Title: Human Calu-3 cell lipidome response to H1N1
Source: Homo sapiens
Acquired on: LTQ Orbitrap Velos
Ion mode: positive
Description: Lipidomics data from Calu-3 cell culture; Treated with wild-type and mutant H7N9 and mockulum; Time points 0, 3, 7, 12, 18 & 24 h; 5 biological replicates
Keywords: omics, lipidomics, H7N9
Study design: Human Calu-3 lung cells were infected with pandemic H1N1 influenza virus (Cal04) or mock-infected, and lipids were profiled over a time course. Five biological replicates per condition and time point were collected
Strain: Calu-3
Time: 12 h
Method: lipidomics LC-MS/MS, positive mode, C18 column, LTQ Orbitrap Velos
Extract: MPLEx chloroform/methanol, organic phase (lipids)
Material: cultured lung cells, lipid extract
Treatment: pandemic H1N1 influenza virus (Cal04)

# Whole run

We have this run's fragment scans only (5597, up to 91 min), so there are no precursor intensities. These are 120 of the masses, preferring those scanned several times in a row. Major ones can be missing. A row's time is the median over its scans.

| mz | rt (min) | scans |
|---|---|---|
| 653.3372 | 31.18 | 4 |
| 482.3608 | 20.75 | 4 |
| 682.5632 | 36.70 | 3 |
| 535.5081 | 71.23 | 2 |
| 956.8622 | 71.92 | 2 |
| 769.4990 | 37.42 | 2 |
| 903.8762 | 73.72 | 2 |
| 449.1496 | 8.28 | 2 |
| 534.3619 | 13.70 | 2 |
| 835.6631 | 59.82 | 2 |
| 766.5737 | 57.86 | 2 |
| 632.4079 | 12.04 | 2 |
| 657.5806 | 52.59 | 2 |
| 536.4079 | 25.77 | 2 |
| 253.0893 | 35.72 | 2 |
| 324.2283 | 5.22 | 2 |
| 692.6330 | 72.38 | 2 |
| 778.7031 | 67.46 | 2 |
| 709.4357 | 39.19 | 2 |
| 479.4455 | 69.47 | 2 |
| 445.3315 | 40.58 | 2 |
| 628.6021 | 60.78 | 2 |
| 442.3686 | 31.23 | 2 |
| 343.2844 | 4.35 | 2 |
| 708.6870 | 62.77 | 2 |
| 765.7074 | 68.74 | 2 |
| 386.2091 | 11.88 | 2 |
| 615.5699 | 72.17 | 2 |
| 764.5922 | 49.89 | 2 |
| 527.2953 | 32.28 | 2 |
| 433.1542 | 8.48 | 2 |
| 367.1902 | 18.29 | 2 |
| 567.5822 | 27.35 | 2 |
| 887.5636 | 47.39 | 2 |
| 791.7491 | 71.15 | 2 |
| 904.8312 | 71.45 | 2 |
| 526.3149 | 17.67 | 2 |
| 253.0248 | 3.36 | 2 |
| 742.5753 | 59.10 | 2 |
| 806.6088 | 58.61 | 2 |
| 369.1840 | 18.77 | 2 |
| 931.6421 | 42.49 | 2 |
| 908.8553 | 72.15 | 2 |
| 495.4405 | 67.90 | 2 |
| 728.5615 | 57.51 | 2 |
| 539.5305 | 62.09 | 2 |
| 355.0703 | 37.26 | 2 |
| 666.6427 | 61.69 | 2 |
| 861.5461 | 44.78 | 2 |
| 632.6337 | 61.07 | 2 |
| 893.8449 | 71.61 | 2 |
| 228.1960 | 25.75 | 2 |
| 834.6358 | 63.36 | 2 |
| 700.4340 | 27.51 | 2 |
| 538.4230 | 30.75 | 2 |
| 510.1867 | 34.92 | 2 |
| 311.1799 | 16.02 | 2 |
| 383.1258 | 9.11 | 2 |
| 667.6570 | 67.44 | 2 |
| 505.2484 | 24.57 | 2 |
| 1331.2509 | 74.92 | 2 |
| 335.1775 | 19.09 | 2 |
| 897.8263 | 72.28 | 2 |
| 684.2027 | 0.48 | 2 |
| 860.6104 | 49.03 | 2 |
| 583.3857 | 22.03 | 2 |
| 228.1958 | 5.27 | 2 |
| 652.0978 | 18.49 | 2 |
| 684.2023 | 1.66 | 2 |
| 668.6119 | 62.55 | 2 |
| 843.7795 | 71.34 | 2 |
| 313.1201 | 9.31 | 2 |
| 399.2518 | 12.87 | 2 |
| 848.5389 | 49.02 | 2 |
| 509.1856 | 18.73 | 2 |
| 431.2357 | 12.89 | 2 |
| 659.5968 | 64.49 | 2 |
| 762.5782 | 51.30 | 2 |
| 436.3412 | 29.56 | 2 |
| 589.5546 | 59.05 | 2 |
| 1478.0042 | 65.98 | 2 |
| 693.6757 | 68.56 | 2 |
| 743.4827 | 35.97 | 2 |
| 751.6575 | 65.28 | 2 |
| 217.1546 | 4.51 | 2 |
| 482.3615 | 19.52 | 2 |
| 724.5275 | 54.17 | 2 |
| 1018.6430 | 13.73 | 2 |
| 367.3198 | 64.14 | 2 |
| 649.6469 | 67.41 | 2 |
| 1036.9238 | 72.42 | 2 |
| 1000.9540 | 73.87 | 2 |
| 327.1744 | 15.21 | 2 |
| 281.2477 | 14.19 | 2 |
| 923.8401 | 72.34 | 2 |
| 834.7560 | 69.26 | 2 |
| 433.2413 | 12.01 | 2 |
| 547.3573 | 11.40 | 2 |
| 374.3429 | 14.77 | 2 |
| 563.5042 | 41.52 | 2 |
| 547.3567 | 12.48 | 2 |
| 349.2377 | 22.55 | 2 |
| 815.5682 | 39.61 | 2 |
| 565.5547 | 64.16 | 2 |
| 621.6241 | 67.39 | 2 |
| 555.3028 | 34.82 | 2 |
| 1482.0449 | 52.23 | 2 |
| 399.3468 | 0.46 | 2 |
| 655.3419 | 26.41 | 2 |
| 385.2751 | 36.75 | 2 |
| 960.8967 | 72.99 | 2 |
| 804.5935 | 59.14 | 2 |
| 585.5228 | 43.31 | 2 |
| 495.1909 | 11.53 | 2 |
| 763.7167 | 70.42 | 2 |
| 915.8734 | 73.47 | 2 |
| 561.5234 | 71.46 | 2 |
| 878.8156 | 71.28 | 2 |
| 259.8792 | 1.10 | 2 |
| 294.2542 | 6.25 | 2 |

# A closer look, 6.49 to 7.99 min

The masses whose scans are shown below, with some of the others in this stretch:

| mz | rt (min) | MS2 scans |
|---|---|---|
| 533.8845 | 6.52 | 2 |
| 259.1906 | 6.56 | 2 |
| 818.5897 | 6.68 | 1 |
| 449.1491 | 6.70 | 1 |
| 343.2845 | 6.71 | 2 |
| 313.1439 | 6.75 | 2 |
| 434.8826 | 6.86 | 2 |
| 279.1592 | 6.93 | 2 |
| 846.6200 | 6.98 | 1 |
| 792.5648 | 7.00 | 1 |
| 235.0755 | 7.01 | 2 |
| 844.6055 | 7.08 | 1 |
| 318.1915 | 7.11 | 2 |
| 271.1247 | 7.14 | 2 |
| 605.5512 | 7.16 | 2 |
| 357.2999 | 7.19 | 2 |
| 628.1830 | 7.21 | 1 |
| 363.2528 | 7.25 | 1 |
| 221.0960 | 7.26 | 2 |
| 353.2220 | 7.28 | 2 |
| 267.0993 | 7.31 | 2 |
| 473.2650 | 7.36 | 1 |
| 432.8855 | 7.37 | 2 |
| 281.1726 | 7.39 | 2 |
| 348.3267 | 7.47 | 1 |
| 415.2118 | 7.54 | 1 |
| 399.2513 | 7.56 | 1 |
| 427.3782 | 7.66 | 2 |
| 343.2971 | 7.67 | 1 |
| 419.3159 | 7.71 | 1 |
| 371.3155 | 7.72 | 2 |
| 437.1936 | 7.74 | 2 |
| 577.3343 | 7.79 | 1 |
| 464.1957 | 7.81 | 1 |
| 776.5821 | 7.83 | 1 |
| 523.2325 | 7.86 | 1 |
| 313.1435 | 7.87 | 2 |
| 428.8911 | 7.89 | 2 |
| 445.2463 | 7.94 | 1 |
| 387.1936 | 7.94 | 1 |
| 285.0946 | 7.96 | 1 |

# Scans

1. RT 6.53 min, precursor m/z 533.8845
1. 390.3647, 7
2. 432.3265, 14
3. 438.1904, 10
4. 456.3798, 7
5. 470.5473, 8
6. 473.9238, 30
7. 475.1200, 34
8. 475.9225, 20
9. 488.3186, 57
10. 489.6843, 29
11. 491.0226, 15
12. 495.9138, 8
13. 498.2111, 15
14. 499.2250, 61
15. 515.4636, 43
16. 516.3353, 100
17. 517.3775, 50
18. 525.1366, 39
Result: Likely inorganic or metal-containing ion. A better scan would help confirm this.

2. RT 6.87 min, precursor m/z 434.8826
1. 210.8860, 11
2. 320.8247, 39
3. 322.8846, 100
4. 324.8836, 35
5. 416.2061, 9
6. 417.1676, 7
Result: Likely inorganic or metal-containing ion. A better scan would help confirm this.

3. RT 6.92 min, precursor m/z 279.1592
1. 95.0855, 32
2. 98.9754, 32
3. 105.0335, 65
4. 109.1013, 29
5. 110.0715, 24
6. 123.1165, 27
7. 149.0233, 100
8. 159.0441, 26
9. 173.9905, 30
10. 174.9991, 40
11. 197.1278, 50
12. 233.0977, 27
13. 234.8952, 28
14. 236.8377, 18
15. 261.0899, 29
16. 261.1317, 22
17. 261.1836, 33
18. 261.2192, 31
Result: C16H23O4+; most likely C16H22O4 as [M+H]+. No structure assigned.

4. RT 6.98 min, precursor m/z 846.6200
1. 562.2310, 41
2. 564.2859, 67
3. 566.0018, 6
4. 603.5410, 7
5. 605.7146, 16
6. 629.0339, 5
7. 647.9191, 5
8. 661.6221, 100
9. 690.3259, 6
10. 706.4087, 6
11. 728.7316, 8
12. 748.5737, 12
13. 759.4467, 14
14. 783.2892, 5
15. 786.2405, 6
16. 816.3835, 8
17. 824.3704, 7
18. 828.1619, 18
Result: Tentative composition C46H89NO10P+. Some main peaks are unassigned, so the spectrum may be mixed.

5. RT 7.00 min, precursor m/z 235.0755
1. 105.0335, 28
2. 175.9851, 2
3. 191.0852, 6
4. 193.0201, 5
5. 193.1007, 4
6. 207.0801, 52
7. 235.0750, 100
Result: Tentative composition C16H11O2+.
Assigned peaks: 235.0750 = C16H11O2+ (precursor); 207.0801 = C15H11O+ (loss of CO); 191.0852 = C15H11+ (loss of CO2); 105.0335 = C7H5O+

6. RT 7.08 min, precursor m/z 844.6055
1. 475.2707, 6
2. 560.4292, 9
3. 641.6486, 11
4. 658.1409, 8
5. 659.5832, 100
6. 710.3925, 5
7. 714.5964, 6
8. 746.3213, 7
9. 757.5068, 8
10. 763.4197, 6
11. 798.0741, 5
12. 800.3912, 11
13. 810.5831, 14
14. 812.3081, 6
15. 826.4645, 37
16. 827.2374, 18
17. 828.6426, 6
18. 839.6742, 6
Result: Tentatively the lipid PS 40:2 (C46H86NO10P, [M+H]+). A better scan would help confirm this.
Assigned peaks: 714.5964 = C45H81NO3P+; 659.5832 = C39H79O7+; 641.6486 = C44H83NO+•; 560.4292 = C34H58NO5+

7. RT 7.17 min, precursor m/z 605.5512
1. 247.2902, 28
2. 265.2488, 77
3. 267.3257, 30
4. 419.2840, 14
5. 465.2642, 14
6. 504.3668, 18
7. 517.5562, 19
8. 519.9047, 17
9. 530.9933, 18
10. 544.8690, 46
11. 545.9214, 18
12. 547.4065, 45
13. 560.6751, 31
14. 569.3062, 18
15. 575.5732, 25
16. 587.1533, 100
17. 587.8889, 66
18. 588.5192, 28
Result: Composition C39H73O4+; not identified further. A better scan would help confirm this.

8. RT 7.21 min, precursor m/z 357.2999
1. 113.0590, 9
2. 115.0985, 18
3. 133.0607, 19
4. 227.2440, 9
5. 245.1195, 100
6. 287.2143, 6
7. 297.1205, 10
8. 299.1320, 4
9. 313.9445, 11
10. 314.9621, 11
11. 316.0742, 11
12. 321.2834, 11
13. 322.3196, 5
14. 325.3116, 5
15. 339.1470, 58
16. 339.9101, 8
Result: Composition C21H41O4+; not identified further. A better scan would help confirm this. Some main peaks are unassigned, so the spectrum may be mixed.

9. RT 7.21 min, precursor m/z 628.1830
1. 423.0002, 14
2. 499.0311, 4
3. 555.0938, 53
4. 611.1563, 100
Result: Neutral losses: NH3 to 611.1563. Ranked ion formulas (unconfirmed): C22H34N3O18+, score 0.67; C34H30NO11+, score 0.27. Under C22H34N3O18+: fragment formulas: 611.1563 C22H31N2O18+, 555.0938 C18H23N2O18+, 499.0311 C14H15N2O18+, 423.0002 C8H11N2O18+.

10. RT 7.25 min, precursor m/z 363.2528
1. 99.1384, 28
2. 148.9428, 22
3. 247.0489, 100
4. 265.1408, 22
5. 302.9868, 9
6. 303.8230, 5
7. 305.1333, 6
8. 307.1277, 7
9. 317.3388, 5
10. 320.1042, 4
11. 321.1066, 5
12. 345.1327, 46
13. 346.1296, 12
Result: Tentative composition C22H35O4+. A better scan would help confirm this. Some main peaks are unassigned, so the spectrum may be mixed.

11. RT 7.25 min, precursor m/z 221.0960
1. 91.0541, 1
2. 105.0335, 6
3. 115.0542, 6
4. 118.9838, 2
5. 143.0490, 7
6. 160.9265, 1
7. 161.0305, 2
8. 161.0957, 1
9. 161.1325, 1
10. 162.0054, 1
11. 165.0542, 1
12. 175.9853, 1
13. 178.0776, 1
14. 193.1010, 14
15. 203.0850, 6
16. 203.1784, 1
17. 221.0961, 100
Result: C16H13O+; most likely C16H12O as [M+H]+. No structure assigned.
Possible structures for C16H12O [M+H]+ (probability): 2,5-diphenylfuran, c1ccc(-c2ccc(-c3ccccc3)o2)cc1: 0.28; not listed: 0.72
Assigned peaks: 221.0961 = C16H13O+ (precursor); 203.0850 = C16H11+ (loss of H2O); 193.1010 = C15H13+ (loss of CO); 143.0490 = C10H7O+ (loss of C6H6); 115.0542 = C9H7+; 105.0335 = C7H5O+; 91.0541 = C7H7+

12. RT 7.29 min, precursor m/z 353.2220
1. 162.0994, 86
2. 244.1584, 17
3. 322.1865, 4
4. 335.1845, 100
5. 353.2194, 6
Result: Tentative composition C22H29N2O2+. A better scan would help confirm this. Some main peaks are unassigned, so the spectrum may be mixed.

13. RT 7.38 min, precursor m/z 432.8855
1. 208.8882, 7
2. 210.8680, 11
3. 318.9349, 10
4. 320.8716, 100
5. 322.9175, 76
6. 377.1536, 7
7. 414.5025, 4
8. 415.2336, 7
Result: Likely inorganic or metal-containing ion. A better scan would help confirm this.

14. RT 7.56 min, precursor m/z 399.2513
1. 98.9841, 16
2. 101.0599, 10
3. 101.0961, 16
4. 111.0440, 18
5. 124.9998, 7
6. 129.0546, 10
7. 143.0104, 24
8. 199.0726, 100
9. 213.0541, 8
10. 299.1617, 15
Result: [M+H]+ of C18H39O7P; probably Tri(butoxyethyl)phosphate, CCCCOCCOP(=O)(OCCOCCCC)OCCOCCCC or a near isomer.
Possible structures for C18H39O7P [M+H]+ (probability): Tri(butoxyethyl)phosphate, CCCCOCCOP(=O)(OCCOCCCC)OCCOCCCC: 0.45; not listed: 0.55
Assigned peaks: 299.1617 = C12H28O6P+; 199.0726 = C6H16O5P+; 143.0104 = C2H8O5P+; 129.0546 = C6H9O3+; 124.9998 = C2H6O4P+; 111.0440 = C6H7O2+; 101.0961 = C6H13O+; 101.0599 = C5H9O2+; 98.9841 = H4O4P+

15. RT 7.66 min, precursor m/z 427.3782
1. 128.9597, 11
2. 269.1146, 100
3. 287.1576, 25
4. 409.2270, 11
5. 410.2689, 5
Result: Composition C26H51O4+; not identified further. A better scan would help confirm this. Some main peaks are unassigned, so the spectrum may be mixed.

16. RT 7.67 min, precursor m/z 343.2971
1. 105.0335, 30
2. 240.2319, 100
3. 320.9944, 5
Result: Tentative composition C19H39N2O3+.
Assigned peaks: 240.2319 = C15H30NO+; 105.0335 = C7H5O+

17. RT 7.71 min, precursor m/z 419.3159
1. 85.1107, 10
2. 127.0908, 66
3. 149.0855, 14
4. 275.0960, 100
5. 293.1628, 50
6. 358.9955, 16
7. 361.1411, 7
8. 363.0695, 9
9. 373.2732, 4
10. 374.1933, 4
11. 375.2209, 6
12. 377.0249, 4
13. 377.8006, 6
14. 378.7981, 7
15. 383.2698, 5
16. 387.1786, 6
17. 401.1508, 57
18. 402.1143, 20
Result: Composition C26H43O4+; not identified further. A better scan would help confirm this. Some main peaks are unassigned, so the spectrum may be mixed.

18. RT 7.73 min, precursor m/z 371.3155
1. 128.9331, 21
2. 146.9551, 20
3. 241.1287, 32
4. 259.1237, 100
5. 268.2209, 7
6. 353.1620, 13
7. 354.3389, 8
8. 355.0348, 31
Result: Composition C22H43O4+; not identified further. A better scan would help confirm this. Some main peaks are unassigned, so the spectrum may be mixed.

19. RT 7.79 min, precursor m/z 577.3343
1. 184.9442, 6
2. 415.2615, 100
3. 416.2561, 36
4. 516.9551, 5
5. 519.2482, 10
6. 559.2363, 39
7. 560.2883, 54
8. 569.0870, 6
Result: Composition C30H50NaO9+; not identified further. A better scan would help confirm this.

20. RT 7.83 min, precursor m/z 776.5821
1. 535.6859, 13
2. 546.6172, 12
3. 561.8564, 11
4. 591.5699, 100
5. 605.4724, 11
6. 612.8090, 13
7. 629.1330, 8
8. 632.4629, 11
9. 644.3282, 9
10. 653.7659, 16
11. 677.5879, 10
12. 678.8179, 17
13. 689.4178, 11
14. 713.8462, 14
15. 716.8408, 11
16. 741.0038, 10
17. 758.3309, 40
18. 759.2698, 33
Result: Tentatively the lipid PS O-36:1 (C42H82NO9P, [M+H]+).

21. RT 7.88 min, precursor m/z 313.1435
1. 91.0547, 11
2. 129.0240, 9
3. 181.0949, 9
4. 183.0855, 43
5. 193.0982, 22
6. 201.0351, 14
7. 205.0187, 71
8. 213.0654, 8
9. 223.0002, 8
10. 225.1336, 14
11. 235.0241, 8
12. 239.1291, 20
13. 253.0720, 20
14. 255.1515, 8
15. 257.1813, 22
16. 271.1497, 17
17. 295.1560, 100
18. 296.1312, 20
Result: Tentative composition C19H21O4+. Some main peaks are unassigned, so the spectrum may be mixed.

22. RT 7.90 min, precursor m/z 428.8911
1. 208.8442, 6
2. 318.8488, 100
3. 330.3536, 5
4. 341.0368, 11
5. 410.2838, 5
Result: Composition C9H16Cl6O4P+; not identified further. A better scan would help confirm this. Some main peaks are unassigned, so the spectrum may be mixed.

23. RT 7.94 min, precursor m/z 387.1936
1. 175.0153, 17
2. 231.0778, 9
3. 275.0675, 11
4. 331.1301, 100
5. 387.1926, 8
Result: Neutral losses: C4H8 to 331.1301. Ranked ion formulas (unconfirmed): C19H32O6P+, score 0.41. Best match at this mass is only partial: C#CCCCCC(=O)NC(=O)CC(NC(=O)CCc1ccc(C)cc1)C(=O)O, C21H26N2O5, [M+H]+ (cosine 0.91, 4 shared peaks).

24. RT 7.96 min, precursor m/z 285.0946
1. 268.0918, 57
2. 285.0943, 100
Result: Ranked ion formulas (unconfirmed): C17H17O2S+, score 0.54; C11H18NaO7+, score 0.20. If right, neutral C17H16O2S, [M+H]+.

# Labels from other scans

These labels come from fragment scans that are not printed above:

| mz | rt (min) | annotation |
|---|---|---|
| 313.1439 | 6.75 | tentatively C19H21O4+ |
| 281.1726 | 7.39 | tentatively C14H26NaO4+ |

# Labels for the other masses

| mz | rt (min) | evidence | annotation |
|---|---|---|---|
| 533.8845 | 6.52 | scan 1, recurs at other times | probably an inorganic or metal-containing ion (perhaps background, or a peak's tail) |
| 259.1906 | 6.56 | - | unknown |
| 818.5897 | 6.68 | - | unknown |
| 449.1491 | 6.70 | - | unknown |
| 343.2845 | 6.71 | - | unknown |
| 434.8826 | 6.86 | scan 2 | probably an inorganic or metal-containing ion |
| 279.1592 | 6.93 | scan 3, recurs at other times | probably C16H22O4 [M+H]+ (perhaps background, or a peak's tail) |
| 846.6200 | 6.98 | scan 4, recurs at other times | tentatively C46H89NO10P+ (the spectrum may be mixed) (perhaps background, or a peak's tail) |
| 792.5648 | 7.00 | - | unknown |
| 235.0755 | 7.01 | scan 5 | tentatively C16H11O2+ |
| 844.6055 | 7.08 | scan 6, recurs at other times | tentatively PS 40:2, C46H86NO10P [M+H]+ (perhaps background, or a peak's tail) |
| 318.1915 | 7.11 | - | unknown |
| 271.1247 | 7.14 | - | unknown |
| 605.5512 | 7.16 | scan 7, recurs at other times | probably C39H73O4+ (perhaps background, or a peak's tail) |
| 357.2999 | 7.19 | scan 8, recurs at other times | probably C21H41O4+ (the spectrum may be mixed) (perhaps background, or a peak's tail) |
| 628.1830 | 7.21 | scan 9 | unknown |
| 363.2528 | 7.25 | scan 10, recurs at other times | tentatively C22H35O4+ (the spectrum may be mixed) (perhaps background, or a peak's tail) |
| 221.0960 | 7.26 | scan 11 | probably C16H12O [M+H]+ |
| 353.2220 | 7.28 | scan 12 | tentatively C22H29N2O2+ (the spectrum may be mixed) |
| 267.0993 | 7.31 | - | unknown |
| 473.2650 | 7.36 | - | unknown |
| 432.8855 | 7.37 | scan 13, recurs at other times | probably an inorganic or metal-containing ion (perhaps background, or a peak's tail) |
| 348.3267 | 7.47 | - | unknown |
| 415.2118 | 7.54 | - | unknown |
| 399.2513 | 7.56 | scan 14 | likely Tri(butoxyethyl)phosphate or an isomer, C18H39O7P [M+H]+, usually a lab contaminant |
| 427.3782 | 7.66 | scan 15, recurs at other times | probably C26H51O4+ (the spectrum may be mixed) (perhaps background, or a peak's tail) |
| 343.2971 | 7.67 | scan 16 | tentatively C19H39N2O3+ |
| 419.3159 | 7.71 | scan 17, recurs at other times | probably C26H43O4+ (the spectrum may be mixed) (perhaps background, or a peak's tail) |
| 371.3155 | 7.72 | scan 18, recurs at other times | probably C22H43O4+ (the spectrum may be mixed) (perhaps background, or a peak's tail) |
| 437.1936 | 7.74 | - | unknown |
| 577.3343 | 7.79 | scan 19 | probably C30H50NaO9+ |
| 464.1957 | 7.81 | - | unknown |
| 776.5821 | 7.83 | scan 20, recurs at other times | tentatively PS O-36:1, C42H82NO9P [M+H]+ (perhaps background, or a peak's tail) |
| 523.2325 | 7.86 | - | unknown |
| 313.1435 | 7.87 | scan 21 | tentatively C19H21O4+ (the spectrum may be mixed) |
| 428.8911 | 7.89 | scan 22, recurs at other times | probably C9H16Cl6O4P+ (the spectrum may be mixed) (perhaps background, or a peak's tail) |
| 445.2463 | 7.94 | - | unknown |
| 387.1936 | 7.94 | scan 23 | unknown |
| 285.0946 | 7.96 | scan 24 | unknown |